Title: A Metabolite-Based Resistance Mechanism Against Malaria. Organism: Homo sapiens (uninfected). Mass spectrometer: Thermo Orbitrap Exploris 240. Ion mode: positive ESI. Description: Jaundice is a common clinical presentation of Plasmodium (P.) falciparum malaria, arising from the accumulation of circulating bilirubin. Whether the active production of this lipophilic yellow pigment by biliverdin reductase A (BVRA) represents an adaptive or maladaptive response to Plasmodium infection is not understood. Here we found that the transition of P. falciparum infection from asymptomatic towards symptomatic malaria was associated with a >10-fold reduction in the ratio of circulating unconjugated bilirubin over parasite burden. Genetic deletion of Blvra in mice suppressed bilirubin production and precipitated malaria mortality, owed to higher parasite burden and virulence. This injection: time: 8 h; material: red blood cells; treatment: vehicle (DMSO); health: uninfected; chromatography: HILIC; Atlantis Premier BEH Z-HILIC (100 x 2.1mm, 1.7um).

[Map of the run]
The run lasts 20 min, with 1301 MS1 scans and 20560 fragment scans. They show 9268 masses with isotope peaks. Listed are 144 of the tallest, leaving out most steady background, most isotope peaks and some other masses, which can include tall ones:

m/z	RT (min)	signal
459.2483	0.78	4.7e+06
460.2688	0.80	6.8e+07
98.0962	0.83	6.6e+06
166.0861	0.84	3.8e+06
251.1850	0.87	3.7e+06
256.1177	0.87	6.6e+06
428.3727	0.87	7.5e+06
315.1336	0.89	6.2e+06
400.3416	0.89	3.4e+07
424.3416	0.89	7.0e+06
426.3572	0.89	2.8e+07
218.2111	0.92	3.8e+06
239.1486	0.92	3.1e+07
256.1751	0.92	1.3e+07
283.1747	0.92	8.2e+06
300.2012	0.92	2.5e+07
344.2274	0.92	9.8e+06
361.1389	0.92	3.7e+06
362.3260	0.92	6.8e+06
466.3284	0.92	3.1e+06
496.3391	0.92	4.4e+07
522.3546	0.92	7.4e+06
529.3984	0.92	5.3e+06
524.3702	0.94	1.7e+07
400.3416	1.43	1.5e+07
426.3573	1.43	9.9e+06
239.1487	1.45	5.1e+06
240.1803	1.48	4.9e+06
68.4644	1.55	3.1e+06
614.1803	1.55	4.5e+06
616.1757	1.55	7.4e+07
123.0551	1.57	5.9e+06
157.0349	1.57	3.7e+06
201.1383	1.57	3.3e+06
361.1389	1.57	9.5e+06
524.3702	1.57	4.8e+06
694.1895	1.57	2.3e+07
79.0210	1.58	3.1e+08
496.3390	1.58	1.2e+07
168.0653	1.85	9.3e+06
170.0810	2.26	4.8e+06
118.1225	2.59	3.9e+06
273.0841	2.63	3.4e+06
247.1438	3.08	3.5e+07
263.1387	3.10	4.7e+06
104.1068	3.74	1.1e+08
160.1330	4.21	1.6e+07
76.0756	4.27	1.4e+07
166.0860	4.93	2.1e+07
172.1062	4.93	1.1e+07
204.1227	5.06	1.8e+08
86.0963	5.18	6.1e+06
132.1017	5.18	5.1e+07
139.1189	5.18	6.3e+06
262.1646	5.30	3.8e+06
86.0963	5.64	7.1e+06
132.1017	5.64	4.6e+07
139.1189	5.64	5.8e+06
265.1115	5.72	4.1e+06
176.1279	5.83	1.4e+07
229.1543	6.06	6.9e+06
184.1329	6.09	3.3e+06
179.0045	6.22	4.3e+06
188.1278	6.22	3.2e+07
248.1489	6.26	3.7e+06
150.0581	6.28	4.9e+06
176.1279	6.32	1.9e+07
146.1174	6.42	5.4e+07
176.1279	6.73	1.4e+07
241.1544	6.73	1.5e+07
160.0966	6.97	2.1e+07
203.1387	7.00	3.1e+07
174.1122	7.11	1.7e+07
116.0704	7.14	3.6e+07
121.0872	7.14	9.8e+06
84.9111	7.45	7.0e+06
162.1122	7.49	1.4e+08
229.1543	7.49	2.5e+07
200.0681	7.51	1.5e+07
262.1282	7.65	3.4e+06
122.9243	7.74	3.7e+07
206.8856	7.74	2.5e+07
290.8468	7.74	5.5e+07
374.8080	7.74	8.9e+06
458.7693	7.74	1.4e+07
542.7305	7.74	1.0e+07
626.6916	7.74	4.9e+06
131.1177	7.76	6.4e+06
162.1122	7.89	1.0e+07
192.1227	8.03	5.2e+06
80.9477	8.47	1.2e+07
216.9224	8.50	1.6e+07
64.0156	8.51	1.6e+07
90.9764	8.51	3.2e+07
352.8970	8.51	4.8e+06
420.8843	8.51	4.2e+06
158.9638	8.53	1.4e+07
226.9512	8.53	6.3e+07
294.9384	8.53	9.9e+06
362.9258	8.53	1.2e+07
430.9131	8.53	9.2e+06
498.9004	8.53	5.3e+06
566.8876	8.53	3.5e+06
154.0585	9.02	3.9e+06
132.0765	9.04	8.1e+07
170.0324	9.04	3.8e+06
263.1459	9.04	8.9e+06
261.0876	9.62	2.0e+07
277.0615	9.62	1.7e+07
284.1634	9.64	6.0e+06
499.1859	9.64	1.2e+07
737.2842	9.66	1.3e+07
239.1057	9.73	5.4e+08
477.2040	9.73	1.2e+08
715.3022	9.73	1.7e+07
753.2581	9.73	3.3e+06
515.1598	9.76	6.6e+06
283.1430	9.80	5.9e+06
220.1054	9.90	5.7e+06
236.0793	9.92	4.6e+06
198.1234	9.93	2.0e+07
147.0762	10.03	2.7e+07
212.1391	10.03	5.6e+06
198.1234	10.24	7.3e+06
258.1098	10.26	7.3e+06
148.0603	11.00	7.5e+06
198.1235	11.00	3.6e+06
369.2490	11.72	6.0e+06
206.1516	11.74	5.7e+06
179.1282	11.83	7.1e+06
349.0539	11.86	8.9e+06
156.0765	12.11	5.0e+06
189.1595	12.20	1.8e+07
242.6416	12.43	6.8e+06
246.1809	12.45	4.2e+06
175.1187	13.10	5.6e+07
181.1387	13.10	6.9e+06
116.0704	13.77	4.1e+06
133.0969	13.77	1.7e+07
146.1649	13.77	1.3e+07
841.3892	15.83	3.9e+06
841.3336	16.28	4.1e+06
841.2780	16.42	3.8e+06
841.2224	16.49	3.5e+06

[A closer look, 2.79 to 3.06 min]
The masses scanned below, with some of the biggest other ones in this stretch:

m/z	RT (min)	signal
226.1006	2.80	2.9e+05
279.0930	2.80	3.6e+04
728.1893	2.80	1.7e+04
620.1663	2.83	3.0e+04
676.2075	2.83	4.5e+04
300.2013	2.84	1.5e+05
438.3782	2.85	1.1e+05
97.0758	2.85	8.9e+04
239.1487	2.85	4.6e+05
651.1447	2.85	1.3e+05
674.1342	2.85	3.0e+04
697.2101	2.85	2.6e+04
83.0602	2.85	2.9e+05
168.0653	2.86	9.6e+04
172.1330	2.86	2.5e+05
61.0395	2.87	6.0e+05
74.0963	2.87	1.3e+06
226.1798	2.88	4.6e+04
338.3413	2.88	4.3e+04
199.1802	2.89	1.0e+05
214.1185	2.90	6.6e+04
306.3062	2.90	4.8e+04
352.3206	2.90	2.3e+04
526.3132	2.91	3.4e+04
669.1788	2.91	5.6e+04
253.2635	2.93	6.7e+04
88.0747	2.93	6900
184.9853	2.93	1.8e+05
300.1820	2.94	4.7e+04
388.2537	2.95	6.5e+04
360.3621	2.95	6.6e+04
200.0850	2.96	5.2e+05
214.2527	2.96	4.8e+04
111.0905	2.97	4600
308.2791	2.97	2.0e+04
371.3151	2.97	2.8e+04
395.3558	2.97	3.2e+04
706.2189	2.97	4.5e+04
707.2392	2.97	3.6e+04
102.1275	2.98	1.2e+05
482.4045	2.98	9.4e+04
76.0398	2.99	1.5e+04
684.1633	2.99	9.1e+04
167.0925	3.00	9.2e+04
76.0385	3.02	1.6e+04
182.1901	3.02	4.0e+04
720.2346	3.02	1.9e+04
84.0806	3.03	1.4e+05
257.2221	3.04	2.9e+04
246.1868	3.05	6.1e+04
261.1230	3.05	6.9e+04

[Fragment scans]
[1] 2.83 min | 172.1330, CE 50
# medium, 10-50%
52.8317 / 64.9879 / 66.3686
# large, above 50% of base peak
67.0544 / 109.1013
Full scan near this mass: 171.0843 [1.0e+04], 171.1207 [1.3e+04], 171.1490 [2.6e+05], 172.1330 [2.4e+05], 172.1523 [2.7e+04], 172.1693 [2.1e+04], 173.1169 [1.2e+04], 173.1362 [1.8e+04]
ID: Composition C9H18NO2+; not identified further. Confidence 0.99.
Peak formulas, by exact mass: 67.0544 = C5H7+ | 109.1013 = C8H13+ (loss of CH5NO2)

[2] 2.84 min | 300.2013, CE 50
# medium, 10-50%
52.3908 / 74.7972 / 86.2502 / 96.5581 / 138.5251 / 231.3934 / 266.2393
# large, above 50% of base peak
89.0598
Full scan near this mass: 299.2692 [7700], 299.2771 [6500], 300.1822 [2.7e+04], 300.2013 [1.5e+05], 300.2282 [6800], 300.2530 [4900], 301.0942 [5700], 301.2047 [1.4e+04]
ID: Tentative composition C12H30NO7+. Another ion of the same compound would help confirm this. Some main peaks are unassigned, so the spectrum may be mixed.

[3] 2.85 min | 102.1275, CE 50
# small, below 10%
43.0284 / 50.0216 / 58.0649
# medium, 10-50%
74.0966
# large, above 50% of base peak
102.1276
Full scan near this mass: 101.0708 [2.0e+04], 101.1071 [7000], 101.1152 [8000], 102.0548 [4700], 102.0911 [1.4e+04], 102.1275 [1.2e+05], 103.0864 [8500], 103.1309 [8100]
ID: C6H16N+; most likely C6H15N as [M+H]+. No structure assigned. Confidence 0.83. Likely class: Organonitrogen compounds.
Ranked candidates for C6H15N [M+H]+: Triethylamine, CCN(CC)CC, p=41% | hexylamine, CCCCCCN, p=18% | not listed, p=41%
Peak formulas, by exact mass: 58.0649 = C3H8N+ (loss of C3H8) | 74.0966 = C4H12N+ (loss of C2H4) | 102.1276 = C6H16N+ (precursor)

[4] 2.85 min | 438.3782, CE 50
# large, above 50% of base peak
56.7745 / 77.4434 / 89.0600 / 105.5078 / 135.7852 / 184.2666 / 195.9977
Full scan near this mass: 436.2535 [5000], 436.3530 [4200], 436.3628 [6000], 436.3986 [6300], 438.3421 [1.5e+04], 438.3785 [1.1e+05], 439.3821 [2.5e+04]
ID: Tentative composition C23H52NO6+. This scan alone may not settle the call. Some main peaks are unassigned, so the spectrum may be mixed.

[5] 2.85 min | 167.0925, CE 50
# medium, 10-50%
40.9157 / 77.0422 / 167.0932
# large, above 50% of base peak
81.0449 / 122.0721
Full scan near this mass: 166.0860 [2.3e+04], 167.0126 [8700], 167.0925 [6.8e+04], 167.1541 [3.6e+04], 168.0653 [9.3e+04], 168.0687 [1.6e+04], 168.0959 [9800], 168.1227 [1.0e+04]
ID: Tentative composition C7H11N4O+. Confidence 0.56.
Ranked candidates for C7H10N4O [M+H]+: 4-amino-5-formamidomethyl-2-methylpyrimidine, Cc1ncc(CNC=O)c(N)n1, p=44% | not listed, p=56%
Peak formulas, by exact mass: 81.0449 = C4H5N2+ (loss of C3H6N2O) | 122.0721 = C6H8N3+ (loss of CH3NO) | 167.0932 = C7H11N4O+ (precursor)

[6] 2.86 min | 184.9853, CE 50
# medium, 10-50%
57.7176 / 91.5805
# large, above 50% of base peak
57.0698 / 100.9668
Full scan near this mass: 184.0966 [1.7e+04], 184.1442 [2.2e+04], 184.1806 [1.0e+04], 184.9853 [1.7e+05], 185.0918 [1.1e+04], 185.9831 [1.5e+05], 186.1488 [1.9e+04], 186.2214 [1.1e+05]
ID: Likely inorganic or metal-containing ion. This scan alone may not settle the call. Confidence 0.78.

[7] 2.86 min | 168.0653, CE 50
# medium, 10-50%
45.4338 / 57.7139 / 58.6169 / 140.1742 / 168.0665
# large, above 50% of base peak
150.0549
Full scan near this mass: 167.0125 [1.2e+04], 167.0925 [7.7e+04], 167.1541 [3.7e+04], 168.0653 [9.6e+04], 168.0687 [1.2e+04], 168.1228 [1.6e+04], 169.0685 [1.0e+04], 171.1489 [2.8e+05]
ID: C8H10NO3+; most likely C8H9NO3 as [M+H]+. No structure assigned. This scan alone may not settle the call. Confidence 0.87.
Ranked candidates for C8H9NO3 [M+H]+: Pyridoxal, Cc1ncc(CO)c(C=O)c1O, p=27% | 2-Amino-5-methoxybenzoic acid, COc1ccc(N)c(C(=O)O)c1, p=9% | not listed, p=64%
Peak formulas, by exact mass: 150.0549 = C8H8NO2+ (loss of H2O) | 168.0665 = C8H10NO3+ (precursor)

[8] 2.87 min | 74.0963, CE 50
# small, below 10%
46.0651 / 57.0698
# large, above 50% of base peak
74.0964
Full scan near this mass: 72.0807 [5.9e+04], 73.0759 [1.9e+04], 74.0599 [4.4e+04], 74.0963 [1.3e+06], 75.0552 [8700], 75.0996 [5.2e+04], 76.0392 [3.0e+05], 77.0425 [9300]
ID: Composition C4H12N+; not identified further. Confidence 1.00. Likely class: Organonitrogen compounds. May be an in-source fragment.
Peak formulas, by exact mass: 46.0651 = C2H8N+ (loss of C2H4) | 57.0698 = C4H9+ (loss of NH3) | 74.0964 = C4H12N+ (precursor)

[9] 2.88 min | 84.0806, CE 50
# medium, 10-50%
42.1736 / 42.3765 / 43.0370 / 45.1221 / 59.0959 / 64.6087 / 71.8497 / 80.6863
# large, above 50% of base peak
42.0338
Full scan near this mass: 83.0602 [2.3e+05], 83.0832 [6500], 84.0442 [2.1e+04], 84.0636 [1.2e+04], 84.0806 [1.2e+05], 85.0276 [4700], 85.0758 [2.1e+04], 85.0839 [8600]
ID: Composition C5H10N+; not identified further. May be an in-source fragment.

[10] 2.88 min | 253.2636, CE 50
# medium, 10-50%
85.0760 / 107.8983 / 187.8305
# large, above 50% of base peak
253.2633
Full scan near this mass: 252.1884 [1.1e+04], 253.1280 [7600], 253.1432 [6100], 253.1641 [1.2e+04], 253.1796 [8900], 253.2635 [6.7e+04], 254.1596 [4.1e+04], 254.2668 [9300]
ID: Tentative composition C16H33N2+.

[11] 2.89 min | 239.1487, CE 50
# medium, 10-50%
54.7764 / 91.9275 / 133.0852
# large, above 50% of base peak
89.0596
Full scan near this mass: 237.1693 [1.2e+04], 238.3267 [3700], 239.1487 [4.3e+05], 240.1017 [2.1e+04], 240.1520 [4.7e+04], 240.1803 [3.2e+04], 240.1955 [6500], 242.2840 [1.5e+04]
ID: C10H23O6+; most likely C10H22O6 as [M+H]+. No structure assigned. Confidence 0.75.
Ranked candidates for C10H22O6 [M+H]+: pentaethylene glycol, OCCOCCOCCOCCOCCO, p=48% | not listed, p=52%
Peak formulas, by exact mass: 89.0596 = C4H9O2+ | 133.0852 = C6H13O3+

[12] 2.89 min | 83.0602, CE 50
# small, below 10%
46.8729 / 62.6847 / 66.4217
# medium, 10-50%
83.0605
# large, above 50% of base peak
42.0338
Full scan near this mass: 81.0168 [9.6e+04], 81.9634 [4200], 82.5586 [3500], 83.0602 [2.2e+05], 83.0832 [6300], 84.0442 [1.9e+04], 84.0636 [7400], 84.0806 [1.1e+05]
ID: Composition C4H7N2+; not identified further. This scan alone may not settle the call. Confidence 0.98.
Peak formulas, by exact mass: 42.0338 = C2H4N+ (loss of C2H3N) | 83.0605 = C4H7N2+ (precursor)

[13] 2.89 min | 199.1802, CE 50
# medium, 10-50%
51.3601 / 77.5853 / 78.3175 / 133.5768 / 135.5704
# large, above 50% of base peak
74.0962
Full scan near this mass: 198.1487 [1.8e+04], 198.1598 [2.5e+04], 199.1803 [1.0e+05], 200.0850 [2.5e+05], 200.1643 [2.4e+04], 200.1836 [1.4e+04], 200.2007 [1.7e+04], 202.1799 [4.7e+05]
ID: C11H23N2O+; most likely C11H22N2O as [M+H]+. No structure assigned. Confidence 0.89. Likely class: Organic carbonic acids and derivatives. This scan alone may not settle the call.
Ranked candidates for C11H22N2O [M+H]+: 3-cyclohexyl-1,1-diethylurea, CCN(CC)C(=O)NC1CCCCC1, p=18% | not listed, p=82%
Peak formulas, by exact mass: 74.0962 = C4H12N+

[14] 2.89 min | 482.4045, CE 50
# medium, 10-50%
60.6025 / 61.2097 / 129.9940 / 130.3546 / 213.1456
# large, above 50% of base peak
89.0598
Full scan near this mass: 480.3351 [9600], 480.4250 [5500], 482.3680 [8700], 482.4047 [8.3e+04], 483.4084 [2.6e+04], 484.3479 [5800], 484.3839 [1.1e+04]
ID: Tentative composition C25H56NO7+. This scan alone may not settle the call. Some main peaks are unassigned, so the spectrum may be mixed.

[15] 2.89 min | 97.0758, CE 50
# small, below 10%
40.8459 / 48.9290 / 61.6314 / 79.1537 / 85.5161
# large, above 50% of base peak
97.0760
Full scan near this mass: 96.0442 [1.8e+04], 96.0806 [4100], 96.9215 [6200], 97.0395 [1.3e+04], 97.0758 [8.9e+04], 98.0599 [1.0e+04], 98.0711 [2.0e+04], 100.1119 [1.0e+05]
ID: Composition C5H9N2+; not identified further. This scan alone may not settle the call.

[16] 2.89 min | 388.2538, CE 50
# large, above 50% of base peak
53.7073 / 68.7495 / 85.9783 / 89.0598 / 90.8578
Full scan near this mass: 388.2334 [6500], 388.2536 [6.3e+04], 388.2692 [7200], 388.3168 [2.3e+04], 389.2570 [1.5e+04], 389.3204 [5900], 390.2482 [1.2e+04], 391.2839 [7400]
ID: Tentative composition C16H38NO9+. This scan alone may not settle the call. Some main peaks are unassigned, so the spectrum may be mixed.

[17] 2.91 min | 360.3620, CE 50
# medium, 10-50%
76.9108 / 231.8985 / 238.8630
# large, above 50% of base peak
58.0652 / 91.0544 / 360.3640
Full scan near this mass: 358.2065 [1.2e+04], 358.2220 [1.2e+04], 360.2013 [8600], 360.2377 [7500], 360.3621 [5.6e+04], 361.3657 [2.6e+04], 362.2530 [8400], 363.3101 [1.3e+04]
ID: Composition C25H46N+; not identified further. Confidence 1.00. Likely class: Benzene and substituted derivatives.
Peak formulas, by exact mass: 58.0652 = C3H8N+ | 91.0544 = C7H7+ | 360.3640 = C25H46N+ (precursor)

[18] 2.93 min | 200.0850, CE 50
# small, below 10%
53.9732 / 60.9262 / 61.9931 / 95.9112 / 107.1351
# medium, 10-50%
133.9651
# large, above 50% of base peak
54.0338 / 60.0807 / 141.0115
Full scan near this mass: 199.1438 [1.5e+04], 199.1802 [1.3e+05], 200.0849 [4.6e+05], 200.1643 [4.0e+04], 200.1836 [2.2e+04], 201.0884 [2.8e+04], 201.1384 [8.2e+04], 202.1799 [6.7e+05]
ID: Tentative composition C8H14N3OS+. Confidence 0.89.
Peak formulas, by exact mass: 54.0338 = C3H4N+ | 60.0807 = C3H10N+ | 141.0115 = C5H5N2OS+ (loss of C3H9N)

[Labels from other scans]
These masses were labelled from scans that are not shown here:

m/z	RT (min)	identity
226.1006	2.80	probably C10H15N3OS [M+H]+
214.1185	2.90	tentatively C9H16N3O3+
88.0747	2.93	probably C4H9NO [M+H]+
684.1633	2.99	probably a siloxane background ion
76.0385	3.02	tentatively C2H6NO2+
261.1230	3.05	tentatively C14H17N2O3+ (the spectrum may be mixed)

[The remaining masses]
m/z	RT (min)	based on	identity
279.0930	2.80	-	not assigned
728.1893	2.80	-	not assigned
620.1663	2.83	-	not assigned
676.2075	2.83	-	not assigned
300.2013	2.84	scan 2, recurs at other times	tentatively C12H30NO7+ (the spectrum may be mixed) (perhaps background, or a peak's tail)
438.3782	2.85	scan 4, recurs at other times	tentatively C23H52NO6+ (the spectrum may be mixed) (perhaps background, or a peak's tail)
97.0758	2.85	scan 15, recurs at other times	probably C5H9N2+ (perhaps background, or a peak's tail)
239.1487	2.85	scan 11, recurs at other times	probably C10H22O6 [M+H]+ (perhaps background, or a peak's tail)
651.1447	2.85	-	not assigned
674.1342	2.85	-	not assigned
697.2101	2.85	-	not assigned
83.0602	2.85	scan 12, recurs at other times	probably C4H7N2+ (perhaps background, or a peak's tail)
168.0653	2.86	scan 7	probably C8H9NO3 [M+H]+
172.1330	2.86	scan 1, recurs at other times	C9H18NO2+ (perhaps background, or a peak's tail)
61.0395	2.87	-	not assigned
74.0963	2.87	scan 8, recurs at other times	C4H12N+ (perhaps background, or a peak's tail)
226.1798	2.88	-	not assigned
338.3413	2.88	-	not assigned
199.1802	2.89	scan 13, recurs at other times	probably C11H22N2O [M+H]+ (perhaps background, or a peak's tail)
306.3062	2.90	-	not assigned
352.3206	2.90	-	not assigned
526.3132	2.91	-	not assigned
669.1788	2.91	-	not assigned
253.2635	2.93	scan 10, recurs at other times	tentatively C16H33N2+ (perhaps background, or a peak's tail)
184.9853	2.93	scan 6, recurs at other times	probably an inorganic or metal-containing ion (perhaps background, or a peak's tail)
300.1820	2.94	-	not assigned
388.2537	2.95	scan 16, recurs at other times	tentatively C16H38NO9+ (the spectrum may be mixed) (perhaps background, or a peak's tail)
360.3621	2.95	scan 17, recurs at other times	C25H46N+ (perhaps background, or a peak's tail)
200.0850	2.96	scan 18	tentatively C8H14N3OS+
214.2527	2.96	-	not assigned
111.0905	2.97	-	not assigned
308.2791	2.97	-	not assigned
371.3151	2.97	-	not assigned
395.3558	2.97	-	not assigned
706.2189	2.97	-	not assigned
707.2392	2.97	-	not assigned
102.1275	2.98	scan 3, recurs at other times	probably C6H15N [M+H]+ (perhaps background, or a peak's tail)
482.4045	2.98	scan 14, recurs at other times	tentatively C25H56NO7+ (the spectrum may be mixed) (perhaps background, or a peak's tail)
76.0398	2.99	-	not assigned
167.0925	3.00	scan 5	tentatively C7H11N4O+
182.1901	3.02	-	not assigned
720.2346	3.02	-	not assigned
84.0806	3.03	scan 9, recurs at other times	probably C5H10N+ (perhaps background, or a peak's tail)
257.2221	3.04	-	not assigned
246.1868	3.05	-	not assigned